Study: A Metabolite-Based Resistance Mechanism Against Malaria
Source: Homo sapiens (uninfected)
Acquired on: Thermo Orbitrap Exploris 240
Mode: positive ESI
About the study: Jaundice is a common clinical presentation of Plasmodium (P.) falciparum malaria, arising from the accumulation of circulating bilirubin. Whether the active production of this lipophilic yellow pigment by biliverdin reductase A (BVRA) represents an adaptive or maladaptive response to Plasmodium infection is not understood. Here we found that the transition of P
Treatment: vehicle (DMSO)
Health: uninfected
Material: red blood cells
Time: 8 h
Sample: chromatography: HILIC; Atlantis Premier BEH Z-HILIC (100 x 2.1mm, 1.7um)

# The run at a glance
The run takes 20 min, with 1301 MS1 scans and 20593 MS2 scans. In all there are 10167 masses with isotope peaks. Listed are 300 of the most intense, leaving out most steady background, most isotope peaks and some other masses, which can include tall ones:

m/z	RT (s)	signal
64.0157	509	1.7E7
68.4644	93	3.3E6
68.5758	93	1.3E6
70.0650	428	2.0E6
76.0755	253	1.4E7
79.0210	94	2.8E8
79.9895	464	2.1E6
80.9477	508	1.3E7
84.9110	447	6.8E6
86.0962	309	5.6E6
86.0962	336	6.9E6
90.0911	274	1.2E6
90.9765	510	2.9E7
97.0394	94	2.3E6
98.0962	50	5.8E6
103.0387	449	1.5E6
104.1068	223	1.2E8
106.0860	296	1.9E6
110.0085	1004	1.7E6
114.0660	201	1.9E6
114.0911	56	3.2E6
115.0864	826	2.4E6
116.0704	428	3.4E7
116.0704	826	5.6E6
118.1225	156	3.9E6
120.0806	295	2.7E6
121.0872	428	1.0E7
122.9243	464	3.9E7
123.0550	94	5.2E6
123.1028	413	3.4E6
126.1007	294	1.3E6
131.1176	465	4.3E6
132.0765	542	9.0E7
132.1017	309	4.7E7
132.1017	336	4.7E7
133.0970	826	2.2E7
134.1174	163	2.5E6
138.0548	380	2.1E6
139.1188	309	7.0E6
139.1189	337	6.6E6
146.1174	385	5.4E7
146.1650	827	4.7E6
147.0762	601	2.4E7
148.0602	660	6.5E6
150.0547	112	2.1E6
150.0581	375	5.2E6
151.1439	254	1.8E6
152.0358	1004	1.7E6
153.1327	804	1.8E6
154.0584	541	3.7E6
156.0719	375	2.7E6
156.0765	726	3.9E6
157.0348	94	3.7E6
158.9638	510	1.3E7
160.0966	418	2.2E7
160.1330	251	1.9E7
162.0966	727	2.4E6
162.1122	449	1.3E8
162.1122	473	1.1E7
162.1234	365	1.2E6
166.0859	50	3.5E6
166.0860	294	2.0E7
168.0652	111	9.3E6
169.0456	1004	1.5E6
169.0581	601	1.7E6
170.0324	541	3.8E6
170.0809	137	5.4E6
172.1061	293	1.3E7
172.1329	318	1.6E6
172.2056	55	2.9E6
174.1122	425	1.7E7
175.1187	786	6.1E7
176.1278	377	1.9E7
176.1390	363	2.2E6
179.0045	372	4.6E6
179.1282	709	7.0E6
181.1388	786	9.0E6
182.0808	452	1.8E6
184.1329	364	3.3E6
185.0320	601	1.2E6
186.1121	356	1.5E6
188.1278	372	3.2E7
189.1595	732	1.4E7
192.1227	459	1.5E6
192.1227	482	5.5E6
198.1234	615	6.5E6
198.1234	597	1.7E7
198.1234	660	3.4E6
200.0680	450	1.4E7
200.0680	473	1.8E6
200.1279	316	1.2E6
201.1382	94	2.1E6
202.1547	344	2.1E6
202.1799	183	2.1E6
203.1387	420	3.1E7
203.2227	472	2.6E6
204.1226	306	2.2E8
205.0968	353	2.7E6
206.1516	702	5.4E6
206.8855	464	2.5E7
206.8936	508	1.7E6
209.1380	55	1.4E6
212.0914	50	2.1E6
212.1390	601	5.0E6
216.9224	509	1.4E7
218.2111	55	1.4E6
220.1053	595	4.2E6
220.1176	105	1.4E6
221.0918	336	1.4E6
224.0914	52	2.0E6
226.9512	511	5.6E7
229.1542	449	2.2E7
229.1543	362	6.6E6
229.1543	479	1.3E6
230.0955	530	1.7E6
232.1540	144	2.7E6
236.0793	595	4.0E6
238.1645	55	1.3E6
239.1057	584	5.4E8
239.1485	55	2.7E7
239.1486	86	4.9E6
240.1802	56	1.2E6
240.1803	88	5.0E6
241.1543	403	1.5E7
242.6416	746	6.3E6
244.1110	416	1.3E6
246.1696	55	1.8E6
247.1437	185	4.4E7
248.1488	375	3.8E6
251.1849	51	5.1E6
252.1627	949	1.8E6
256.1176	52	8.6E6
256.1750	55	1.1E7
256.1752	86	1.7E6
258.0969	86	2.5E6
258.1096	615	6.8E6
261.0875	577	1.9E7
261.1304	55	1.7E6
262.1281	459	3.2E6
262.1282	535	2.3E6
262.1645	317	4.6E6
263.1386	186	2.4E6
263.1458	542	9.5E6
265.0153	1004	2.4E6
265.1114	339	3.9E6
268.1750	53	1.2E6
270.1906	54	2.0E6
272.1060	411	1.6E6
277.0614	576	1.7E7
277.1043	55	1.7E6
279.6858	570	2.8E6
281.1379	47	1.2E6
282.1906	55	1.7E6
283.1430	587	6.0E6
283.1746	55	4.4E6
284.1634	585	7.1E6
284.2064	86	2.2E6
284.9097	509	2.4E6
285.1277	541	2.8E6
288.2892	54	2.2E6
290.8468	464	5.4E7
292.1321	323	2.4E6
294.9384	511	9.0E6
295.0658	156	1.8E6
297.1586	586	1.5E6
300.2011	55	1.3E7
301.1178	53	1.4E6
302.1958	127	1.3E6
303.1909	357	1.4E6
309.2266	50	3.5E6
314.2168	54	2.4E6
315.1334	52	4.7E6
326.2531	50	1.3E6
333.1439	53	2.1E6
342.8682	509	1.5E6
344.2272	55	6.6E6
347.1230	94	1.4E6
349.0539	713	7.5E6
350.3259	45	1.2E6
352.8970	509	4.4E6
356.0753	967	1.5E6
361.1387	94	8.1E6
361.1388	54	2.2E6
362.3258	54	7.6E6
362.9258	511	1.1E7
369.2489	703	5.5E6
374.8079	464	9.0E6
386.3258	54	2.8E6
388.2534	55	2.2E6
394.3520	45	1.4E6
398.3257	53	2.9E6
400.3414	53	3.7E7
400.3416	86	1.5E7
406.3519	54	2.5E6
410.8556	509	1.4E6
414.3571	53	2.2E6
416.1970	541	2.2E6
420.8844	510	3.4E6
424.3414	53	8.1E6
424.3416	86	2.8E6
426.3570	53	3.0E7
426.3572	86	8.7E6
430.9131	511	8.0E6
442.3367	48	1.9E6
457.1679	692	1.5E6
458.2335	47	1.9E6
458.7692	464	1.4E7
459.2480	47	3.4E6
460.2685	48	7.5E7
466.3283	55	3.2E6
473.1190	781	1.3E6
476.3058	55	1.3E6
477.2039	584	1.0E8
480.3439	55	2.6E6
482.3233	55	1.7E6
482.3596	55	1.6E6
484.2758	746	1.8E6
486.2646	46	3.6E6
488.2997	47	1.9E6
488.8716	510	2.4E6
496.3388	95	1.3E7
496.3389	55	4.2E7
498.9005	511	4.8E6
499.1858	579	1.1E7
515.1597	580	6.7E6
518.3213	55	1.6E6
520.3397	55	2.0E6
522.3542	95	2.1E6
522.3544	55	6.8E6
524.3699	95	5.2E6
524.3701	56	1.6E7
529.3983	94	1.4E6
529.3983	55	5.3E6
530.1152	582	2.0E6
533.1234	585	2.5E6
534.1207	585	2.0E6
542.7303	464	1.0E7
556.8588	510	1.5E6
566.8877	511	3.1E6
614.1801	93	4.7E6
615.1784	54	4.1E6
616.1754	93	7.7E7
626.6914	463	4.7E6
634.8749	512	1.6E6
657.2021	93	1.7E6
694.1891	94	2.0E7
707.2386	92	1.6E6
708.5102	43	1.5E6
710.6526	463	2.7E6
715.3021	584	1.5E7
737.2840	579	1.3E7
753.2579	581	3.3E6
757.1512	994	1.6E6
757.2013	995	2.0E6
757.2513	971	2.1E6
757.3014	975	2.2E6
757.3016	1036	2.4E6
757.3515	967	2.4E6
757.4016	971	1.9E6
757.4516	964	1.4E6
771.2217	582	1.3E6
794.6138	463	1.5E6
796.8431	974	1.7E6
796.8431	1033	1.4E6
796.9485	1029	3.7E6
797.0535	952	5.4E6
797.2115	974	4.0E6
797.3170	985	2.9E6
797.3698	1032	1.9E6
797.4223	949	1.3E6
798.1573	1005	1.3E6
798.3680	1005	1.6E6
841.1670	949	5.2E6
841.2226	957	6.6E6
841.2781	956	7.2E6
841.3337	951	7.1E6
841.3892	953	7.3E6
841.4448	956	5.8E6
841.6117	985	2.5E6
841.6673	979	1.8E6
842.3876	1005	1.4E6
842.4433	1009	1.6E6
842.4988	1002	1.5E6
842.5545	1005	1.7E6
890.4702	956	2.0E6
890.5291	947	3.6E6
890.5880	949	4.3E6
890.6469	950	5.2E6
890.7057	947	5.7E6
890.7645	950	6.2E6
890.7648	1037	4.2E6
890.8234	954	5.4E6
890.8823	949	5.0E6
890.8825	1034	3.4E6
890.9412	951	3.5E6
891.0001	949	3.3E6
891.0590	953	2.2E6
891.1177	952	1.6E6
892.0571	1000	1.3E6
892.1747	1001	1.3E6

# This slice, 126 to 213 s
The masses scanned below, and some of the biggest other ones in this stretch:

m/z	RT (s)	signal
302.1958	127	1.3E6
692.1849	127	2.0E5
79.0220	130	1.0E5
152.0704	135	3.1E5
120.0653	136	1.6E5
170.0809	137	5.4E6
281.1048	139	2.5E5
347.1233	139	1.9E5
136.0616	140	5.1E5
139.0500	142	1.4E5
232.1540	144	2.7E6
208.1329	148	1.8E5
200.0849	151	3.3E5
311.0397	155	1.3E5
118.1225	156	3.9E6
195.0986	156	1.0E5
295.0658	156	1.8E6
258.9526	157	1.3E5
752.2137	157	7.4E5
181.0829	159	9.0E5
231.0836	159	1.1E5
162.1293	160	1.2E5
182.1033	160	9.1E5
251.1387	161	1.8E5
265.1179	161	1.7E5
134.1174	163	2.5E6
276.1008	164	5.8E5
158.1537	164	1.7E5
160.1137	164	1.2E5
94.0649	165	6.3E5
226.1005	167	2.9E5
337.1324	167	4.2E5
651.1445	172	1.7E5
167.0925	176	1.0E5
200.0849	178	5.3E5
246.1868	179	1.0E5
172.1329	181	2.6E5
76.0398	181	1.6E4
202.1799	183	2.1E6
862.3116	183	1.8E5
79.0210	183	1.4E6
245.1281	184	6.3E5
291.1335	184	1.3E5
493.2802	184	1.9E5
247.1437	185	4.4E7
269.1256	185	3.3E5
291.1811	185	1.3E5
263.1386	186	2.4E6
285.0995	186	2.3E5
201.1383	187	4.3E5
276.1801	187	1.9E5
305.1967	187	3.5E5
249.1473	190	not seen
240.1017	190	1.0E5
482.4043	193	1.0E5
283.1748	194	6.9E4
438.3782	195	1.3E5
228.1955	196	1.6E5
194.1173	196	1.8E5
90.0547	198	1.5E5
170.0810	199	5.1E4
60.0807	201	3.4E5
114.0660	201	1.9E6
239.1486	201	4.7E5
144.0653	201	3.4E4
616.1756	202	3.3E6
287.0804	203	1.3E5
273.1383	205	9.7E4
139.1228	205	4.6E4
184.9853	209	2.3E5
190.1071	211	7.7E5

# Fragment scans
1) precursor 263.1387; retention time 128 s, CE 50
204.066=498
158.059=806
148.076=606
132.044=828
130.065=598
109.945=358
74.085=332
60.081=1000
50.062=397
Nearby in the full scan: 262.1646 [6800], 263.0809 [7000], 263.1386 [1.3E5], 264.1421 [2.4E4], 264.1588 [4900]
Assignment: The ion is C14H19N2O3+.
Peaks: 60.081: C3H10N+ | 130.065: C9H8N+ | 132.044: C8H6NO+ | 148.076: C9H10NO+ | 158.059: C10H8NO+ | 204.066: C11H10NO3+ loss of C3H9N

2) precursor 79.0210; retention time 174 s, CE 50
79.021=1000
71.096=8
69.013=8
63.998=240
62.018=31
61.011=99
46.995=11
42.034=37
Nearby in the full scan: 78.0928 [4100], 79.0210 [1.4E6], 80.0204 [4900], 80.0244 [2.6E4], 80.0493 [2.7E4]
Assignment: [M+H]+ of C2H6OS, probably Dimethyl sulfoxide, C[S+](C)[O-].
Candidates for C2H6OS [M+H]+, with the chance of each: Dimethyl sulfoxide, C[S+](C)[O-]: 0.77 | something else: 0.23
Peaks: 46.995: CH3S+ loss of CH4O | 61.011: C2H5S+ loss of H2O | 79.021: precursor

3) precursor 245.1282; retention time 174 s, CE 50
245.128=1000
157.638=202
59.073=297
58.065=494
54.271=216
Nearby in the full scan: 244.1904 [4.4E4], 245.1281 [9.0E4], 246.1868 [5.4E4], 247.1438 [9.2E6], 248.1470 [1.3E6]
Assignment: The ion is C14H17N2O2+.
Peaks: 58.065: C3H8N+ | 245.128: precursor

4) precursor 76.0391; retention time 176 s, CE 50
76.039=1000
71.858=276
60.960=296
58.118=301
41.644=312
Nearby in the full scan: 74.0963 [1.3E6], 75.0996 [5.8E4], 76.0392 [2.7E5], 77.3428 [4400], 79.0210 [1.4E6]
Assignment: Best ion formula, uncertain: C2H6NO2+. This scan alone may not settle the call. Some main peaks are unassigned, so the spectrum may be mixed.

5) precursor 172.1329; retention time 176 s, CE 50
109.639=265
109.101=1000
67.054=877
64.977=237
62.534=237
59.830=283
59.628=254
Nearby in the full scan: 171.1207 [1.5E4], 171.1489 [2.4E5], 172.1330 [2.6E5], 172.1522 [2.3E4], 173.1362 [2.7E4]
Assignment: The ion is C9H18NO2+.
Peaks: 67.054: C5H7+ | 109.101: C8H13+ loss of CH5NO2

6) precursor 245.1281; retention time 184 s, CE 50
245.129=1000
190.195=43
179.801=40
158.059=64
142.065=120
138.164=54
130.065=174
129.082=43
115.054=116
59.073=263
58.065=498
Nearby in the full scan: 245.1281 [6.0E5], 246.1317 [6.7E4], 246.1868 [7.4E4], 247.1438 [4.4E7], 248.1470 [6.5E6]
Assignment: The ion is C14H17N2O2+.
Peaks: 58.065: C3H8N+ | 115.054: C9H7+ | 130.065: C9H8N+ | 142.065: C10H8N+ | 158.059: C10H8NO+ loss of C4H9NO | 245.129: precursor

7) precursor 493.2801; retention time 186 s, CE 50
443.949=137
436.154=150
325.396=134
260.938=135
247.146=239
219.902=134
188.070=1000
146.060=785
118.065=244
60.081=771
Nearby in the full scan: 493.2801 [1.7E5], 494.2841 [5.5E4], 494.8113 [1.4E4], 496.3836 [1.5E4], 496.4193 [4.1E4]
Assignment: The ion is C28H37N4O4+.
Peaks: 60.081: C3H10N+ | 118.065: C8H8N+ | 146.060: C9H8NO+ | 188.070: C11H10NO2+

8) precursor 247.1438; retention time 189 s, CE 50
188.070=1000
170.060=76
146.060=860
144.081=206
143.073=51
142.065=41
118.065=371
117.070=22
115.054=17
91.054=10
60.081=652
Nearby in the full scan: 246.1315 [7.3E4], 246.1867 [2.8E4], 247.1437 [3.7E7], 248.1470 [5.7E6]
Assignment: Putatively Hypaphorine (C14H18N2O2, [M+H]+): C[N+](C)(C)C(Cc1c[nH]c2ccccc12)C(=O)[O-] No standard was run, so an isomer is possible.
Peaks: 60.081: C3H10N+ protonated trimethylamine | 91.054: C7H7+ | 115.054: C9H7+ | 117.070: C9H9+ | 118.065: C8H8N+ (piece *c1c[nH]c2ccccc12) | 142.065: C10H8N+ | 144.081: C10H10N+ | 146.060: C9H8NO+ | 170.060: C11H8NO+ | 188.070: C11H10NO2+ loss of C3H9N

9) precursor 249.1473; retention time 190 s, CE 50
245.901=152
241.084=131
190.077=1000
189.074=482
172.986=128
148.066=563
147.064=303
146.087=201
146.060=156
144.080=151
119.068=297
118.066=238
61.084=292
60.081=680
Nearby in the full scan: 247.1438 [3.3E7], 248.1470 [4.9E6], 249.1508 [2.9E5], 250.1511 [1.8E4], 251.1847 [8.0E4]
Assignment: By mass alone: 60.081 C3H10N+.

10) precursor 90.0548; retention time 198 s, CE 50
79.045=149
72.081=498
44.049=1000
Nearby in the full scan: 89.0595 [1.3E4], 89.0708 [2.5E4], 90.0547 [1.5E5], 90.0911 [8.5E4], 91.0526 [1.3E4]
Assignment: C3H8NO2+; most likely C3H7NO2 as [M+H]+. No structure assigned.
Candidates for C3H7NO2 [M+H]+, with the chance of each: Alanine, CC(N)C(=O)O: 0.14 | Sarcosine, CNCC(=O)O: 0.03 | something else: 0.83
Peaks: 44.049: C2H6N+ loss of CH2O2

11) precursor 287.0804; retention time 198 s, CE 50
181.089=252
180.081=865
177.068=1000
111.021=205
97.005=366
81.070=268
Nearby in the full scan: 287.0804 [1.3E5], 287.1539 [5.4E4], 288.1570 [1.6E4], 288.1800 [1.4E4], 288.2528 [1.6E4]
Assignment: C9H21O6P2+; most likely C9H20O6P2 as [M+H]+. No structure assigned.
Candidates for C9H20O6P2 [M+H]+, with the chance of each: CCC1(COP(C)(=O)OC)COP(C)(=O)OC1: 0.38 | something else: 0.62
Peaks: 81.070: C6H9+ | 97.005: CH6O3P+ | 111.021: C2H8O3P+ | 177.068: C7H14O3P+

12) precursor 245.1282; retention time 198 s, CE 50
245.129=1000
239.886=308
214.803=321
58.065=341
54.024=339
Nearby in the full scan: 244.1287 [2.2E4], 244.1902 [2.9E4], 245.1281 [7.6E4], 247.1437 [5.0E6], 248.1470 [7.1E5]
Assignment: Best ion formula, uncertain: C14H17N2O2+.

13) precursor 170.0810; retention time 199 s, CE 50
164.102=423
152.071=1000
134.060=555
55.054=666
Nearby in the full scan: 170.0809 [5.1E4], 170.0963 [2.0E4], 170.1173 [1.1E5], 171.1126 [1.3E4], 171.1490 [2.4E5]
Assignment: Tentatively pyridoxine, Cc1ncc(CO)c(CO)c1O (C8H11NO3, [M+H]+). The spectrum may be mixed.
Candidates for C8H11NO3 [M+H]+, with the chance of each: pyridoxine, Cc1ncc(CO)c(CO)c1O: 0.60 | something else: 0.40
Peaks: 55.054: C4H7+ | 134.060: C8H8NO+ loss of 2 H2O | 152.071: C8H10NO2+ loss of H2O

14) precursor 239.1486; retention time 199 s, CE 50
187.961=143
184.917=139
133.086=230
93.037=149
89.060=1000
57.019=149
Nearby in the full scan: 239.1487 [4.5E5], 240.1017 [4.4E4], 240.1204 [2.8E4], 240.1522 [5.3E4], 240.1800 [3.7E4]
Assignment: Tentatively pentaethylene glycol, OCCOCCOCCOCCOCCO (C10H22O6, [M+H]+).
Candidates for C10H22O6 [M+H]+, with the chance of each: pentaethylene glycol, OCCOCCOCCOCCOCCO: 0.57 | something else: 0.43
Peaks: 89.060: C4H9O2+ | 133.086: C6H13O3+

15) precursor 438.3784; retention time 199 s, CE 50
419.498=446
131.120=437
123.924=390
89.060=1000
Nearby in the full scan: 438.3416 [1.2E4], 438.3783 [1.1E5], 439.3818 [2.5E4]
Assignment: Best ion formula, uncertain: C23H52NO6+. This scan alone may not settle the call. Some main peaks are unassigned, so the spectrum may be mixed.

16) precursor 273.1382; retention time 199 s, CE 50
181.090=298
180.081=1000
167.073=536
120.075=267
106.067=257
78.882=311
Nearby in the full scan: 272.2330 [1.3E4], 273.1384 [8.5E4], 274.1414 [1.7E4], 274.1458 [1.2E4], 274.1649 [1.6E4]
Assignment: Best ion formula, uncertain: C19H17N2+. This scan alone may not settle the call.
Candidates for C19H16N2 [M+H]+, with the chance of each: N,N'-diphenylbenzenecarboximidamide, c1ccc(N=C(Nc2ccccc2)c2ccccc2)cc1: 0.19 | 1,3-diphenyl-2H-benzimidazole, c1ccc(N2CN(c3ccccc3)c3ccccc32)cc1: 0.03 | something else: 0.78
Peaks: 167.073: C12H9N+• | 180.081: C13H10N+ loss of C6H7N

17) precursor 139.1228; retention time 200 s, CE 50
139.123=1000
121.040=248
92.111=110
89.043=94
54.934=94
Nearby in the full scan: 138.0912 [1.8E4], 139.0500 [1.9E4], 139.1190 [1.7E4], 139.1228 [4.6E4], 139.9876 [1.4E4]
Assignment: Best ion formula, uncertain: C8H15N2+.

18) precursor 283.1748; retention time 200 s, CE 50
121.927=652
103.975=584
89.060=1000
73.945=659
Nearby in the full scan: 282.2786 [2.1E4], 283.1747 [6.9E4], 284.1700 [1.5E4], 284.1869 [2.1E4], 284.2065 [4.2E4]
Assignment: Tentatively Hexaethylene glycol, OCCOCCOCCOCCOCCOCCO or a related isomer (C12H26O7, [M+H]+).

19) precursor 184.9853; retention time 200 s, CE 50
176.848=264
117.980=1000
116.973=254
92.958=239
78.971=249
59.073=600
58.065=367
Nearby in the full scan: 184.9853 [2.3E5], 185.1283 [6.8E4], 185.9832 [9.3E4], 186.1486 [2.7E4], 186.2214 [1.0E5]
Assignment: Reads as inorganic or metal-containing ion. This scan alone may not settle the call.

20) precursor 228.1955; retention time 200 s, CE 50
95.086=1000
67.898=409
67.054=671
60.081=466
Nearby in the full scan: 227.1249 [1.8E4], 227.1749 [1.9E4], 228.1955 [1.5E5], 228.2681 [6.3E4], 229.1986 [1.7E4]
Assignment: C13H26NO2+; most likely C13H25NO2 as [M+H]+. No structure assigned.
Peaks: 60.081: C3H10N+ | 67.054: C5H7+ | 95.086: C7H11+

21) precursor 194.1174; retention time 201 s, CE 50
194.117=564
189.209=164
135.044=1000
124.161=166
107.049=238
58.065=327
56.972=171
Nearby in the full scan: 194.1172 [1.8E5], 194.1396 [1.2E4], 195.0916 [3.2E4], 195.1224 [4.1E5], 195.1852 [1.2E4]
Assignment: Precursor loses C3H9N to 135.044. By mass alone: 107.049 C7H7O+, 58.065 C3H8N+.

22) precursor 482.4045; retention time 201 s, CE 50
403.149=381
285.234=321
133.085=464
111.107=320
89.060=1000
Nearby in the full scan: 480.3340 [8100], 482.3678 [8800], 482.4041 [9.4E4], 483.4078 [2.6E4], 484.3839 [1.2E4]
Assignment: C25H56NO7+; most likely C25H52O7 as [M+NH4]+. No structure assigned. Likely class: Organooxygen compounds. This scan alone may not settle the call.
Candidates for C25H52O7 [M+NH4]+, with the chance of each: CCCCCCCCCCCCCOCCOCCOCCOCCOCCOCCO: 0.25 | CCCCCCCCCCCC(C)OCCOCCOCCOCCOCCOCCO (in silico): 0.05 | something else: 0.70

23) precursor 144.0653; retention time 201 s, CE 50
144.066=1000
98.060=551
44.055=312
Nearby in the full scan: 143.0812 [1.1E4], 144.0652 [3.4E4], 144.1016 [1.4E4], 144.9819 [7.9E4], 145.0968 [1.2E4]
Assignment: C6H10NO3+; most likely C6H9NO3 as [M+H]+. No structure assigned. This scan alone may not settle the call.
Candidates for C6H9NO3 [M+H]+, with the chance of each: 2-methyl-3-oxopyrrolidine-2-carboxylic acid, CC1(C(=O)O)NCCC1=O: 0.12 | something else: 0.88
Peaks: 98.060: C5H8NO+ loss of CH2O2 | 144.066: precursor

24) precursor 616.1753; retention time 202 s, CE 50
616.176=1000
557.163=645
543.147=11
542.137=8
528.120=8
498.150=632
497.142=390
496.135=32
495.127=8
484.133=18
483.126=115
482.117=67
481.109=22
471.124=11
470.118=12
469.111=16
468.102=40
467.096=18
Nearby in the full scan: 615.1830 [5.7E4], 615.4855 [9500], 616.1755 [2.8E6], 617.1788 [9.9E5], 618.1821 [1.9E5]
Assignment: Tentative formulas, best first: C35H29F3NO4S+, score 0.25.

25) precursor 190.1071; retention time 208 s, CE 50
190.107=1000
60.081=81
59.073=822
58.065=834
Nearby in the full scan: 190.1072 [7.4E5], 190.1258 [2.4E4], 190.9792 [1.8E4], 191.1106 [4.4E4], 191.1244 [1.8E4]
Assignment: The ion is C8H16NO4+. Likely class: Carboxylic acids and derivatives.
Peaks: 58.065: C3H8N+ | 60.081: C3H10N+ | 190.107: precursor

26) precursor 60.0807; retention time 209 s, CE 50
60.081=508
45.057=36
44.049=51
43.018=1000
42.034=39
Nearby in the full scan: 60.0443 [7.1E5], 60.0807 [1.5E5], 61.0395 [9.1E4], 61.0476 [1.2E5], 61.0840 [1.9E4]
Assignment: Best ion formula, uncertain: C3H10N+. Possibly formed in the source. The spectrum may be mixed.

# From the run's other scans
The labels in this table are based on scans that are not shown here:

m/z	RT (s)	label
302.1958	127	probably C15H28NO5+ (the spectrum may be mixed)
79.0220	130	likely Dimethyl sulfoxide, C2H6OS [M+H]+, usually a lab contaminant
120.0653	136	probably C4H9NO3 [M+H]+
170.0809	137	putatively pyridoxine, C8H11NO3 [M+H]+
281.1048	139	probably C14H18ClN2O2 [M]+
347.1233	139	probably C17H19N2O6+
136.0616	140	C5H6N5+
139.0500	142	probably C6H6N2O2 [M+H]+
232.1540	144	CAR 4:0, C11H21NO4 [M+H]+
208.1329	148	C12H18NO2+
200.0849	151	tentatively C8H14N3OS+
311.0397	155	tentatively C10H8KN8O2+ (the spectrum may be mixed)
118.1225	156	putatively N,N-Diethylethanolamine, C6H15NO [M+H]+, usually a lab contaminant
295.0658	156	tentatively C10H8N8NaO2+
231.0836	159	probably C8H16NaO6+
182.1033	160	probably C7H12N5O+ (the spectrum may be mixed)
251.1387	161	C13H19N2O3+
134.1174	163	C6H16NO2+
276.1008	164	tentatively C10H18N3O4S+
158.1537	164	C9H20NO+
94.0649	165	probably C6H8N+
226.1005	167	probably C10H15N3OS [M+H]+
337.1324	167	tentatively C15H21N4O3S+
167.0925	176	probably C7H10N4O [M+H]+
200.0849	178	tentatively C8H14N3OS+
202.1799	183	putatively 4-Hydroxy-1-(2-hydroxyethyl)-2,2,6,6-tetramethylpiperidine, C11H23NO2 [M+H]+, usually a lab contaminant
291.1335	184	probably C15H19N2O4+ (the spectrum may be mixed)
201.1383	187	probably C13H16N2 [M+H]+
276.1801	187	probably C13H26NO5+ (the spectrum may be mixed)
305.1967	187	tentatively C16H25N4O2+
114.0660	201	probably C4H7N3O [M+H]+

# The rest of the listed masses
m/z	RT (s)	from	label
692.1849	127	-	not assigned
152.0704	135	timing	probably [M+H-H2O]+ of the molecule that gives 170.0809 (putatively pyridoxine)
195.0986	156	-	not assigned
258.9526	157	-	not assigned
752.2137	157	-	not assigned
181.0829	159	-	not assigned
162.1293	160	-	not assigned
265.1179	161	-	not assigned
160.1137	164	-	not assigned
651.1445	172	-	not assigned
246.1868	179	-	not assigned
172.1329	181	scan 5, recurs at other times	C9H18NO2+ (perhaps background, or a peak's tail)
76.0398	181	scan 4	tentatively C2H6NO2+ (the spectrum may be mixed)
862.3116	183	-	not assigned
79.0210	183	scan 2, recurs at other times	likely Dimethyl sulfoxide, C2H6OS [M+H]+, usually a lab contaminant (perhaps background, or a peak's tail)
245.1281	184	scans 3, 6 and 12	C14H17N2O2+
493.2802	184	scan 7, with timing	probably [2M+H]+ of the molecule that gives 247.1437 (putatively Hypaphorine)
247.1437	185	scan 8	putatively Hypaphorine, C14H18N2O2 [M+H]+
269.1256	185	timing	probably [M+Na]+ of the molecule that gives 247.1437 (putatively Hypaphorine)
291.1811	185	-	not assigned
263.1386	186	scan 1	C14H19N2O3+
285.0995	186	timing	probably [M+K]+ of the molecule that gives 247.1437 (putatively Hypaphorine)
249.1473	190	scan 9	not assigned
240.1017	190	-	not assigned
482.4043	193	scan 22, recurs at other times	probably C25H52O7 [M+NH4]+ (perhaps background, or a peak's tail)
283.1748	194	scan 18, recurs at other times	tentatively Hexaethylene glycol or an isomer, C12H26O7 [M+H]+, usually a lab contaminant (perhaps background, or a peak's tail)
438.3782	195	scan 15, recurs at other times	tentatively C23H52NO6+ (the spectrum may be mixed) (perhaps background, or a peak's tail)
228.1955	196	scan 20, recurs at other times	probably C13H25NO2 [M+H]+ (perhaps background, or a peak's tail)
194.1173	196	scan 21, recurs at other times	not assigned (perhaps background, or a peak's tail)
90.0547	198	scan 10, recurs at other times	probably C3H7NO2 [M+H]+ (perhaps background, or a peak's tail)
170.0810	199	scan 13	tentatively pyridoxine, C8H11NO3 [M+H]+ (the spectrum may be mixed)
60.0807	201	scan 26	tentatively C3H10N+ (the spectrum may be mixed)
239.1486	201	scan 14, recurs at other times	tentatively pentaethylene glycol, C10H22O6 [M+H]+, usually a lab contaminant (perhaps background, or a peak's tail)
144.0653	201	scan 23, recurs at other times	probably C6H9NO3 [M+H]+ (perhaps background, or a peak's tail)
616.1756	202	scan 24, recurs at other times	not assigned (perhaps background, or a peak's tail)
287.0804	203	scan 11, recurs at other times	probably C9H20O6P2 [M+H]+ (perhaps background, or a peak's tail)
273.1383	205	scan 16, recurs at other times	tentatively C19H17N2+ (perhaps background, or a peak's tail)
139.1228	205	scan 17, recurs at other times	tentatively C8H15N2+ (perhaps background, or a peak's tail)
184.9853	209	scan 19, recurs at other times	probably an inorganic or metal-containing ion (perhaps background, or a peak's tail)
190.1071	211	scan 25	C8H16NO4+

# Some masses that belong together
- At 137 s, 2 masses probably come from one molecule, putatively pyridoxine (C8H11NO3): 170.0809 [M+H]+ and 152.0704 [M+H-H2O]+.
- At 185 s, 4 masses probably come from one molecule, putatively Hypaphorine (C14H18N2O2): 247.1437 [M+H]+, 269.1256 [M+Na]+, 285.0995 [M+K]+ and 493.2802 [2M+H]+.